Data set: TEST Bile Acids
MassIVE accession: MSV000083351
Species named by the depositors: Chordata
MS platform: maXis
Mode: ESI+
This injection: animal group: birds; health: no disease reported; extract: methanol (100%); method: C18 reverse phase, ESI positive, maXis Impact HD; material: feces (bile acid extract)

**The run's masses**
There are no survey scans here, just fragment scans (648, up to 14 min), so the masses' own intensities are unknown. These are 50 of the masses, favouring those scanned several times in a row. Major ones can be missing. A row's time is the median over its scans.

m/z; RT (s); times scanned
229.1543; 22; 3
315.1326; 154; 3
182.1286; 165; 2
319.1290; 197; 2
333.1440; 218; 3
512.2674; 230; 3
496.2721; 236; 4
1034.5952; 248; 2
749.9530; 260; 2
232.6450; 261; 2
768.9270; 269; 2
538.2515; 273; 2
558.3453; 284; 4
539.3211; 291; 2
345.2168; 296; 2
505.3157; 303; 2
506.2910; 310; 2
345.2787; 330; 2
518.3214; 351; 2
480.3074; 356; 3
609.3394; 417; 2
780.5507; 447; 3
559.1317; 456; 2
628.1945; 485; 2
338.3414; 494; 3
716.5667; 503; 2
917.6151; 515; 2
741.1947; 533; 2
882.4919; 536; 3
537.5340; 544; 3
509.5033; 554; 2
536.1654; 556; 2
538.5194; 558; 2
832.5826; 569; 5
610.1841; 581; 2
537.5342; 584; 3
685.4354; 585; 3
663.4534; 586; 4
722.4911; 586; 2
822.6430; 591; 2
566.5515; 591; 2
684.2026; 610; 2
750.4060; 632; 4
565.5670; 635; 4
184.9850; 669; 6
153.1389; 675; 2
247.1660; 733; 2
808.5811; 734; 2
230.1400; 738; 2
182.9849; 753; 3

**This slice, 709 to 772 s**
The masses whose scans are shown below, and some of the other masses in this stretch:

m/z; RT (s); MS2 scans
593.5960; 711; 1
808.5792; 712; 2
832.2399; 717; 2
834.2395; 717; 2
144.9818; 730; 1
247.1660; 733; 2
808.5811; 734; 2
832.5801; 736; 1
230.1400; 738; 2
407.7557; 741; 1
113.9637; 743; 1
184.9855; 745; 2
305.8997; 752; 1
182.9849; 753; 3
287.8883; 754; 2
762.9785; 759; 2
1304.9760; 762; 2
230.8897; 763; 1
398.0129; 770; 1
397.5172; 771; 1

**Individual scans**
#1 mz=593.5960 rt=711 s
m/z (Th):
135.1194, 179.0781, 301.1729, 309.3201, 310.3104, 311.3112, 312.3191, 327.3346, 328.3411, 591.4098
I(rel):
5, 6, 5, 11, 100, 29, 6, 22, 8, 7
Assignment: Best ion formula, uncertain: C38H77N2O2+. The call may need more than this one scan.
Ranked candidates for C38H76N2O2 [M+H]+: CCCCCCCCCCCCCCCCCC(=O)NCCNC(=O)CCCCCCCCCCCCCCCCC, p=45% | N-(2-aminoethyl)-N-octadecanoyloctadecanamide, CCCCCCCCCCCCCCCCCC(=O)N(CCN)C(=O)CCCCCCCCCCCCCCCCC, p=3% | not listed, p=52%
Peaks: 310.3104 C20H40NO+

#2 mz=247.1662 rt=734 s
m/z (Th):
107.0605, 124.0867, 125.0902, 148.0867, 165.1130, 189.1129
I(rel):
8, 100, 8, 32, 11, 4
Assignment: Best ion formula, uncertain: C12H19N6+.
Peaks: 107.0605 C6H7N2+ | 124.0867 C6H10N3+ | 148.0867 C8H10N3+ | 165.1130 C8H13N4+ | 189.1129 C10H13N4+

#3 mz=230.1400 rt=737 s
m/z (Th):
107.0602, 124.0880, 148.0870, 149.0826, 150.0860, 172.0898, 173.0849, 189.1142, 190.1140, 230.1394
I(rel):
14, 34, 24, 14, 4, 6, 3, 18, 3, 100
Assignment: Best ion formula, uncertain: C12H16N5+. This ion alone may not settle the call.

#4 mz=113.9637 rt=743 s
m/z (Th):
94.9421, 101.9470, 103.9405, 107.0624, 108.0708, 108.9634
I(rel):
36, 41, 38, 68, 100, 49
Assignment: Likely inorganic or metal-containing ion. A better scan would help confirm this.

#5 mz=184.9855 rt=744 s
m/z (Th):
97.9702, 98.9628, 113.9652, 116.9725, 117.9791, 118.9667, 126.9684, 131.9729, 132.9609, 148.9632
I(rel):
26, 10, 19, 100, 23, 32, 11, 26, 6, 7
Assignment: Likely inorganic or metal-containing ion.

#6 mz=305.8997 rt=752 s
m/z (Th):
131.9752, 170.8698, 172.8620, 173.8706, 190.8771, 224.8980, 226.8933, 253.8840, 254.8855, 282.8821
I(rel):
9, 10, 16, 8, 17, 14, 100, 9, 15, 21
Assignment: Likely inorganic or metal-containing ion.

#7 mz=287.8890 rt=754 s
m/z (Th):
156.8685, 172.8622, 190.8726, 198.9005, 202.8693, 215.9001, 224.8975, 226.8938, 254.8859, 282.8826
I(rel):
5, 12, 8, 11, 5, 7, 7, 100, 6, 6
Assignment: Likely inorganic or metal-containing ion.

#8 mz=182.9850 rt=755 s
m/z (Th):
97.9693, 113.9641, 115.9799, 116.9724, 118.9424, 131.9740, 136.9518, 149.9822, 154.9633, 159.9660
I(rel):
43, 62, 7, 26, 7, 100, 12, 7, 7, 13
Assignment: Likely inorganic or metal-containing ion.

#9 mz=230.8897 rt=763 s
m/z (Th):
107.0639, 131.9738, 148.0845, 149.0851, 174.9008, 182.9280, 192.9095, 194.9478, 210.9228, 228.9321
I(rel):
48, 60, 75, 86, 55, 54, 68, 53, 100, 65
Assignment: Likely inorganic or metal-containing ion.

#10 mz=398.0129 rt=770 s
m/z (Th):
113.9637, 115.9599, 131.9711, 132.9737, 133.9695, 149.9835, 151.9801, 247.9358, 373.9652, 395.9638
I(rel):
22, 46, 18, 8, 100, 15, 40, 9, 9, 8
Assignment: Likely inorganic or metal-containing ion.

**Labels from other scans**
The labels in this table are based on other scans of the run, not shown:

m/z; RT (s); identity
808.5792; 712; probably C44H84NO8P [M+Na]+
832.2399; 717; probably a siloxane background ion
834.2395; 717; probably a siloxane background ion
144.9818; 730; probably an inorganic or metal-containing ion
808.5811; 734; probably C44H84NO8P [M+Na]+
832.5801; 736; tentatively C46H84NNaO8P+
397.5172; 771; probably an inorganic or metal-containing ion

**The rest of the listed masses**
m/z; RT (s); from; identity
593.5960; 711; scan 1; tentatively C38H77N2O2+
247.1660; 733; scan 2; tentatively C12H19N6+
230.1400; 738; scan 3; tentatively C12H16N5+
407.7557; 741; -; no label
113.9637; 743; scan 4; probably an inorganic or metal-containing ion
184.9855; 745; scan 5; probably an inorganic or metal-containing ion
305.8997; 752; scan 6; probably an inorganic or metal-containing ion
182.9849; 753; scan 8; probably an inorganic or metal-containing ion
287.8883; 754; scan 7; probably an inorganic or metal-containing ion
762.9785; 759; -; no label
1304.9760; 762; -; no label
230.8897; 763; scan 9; probably an inorganic or metal-containing ion
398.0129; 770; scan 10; probably an inorganic or metal-containing ion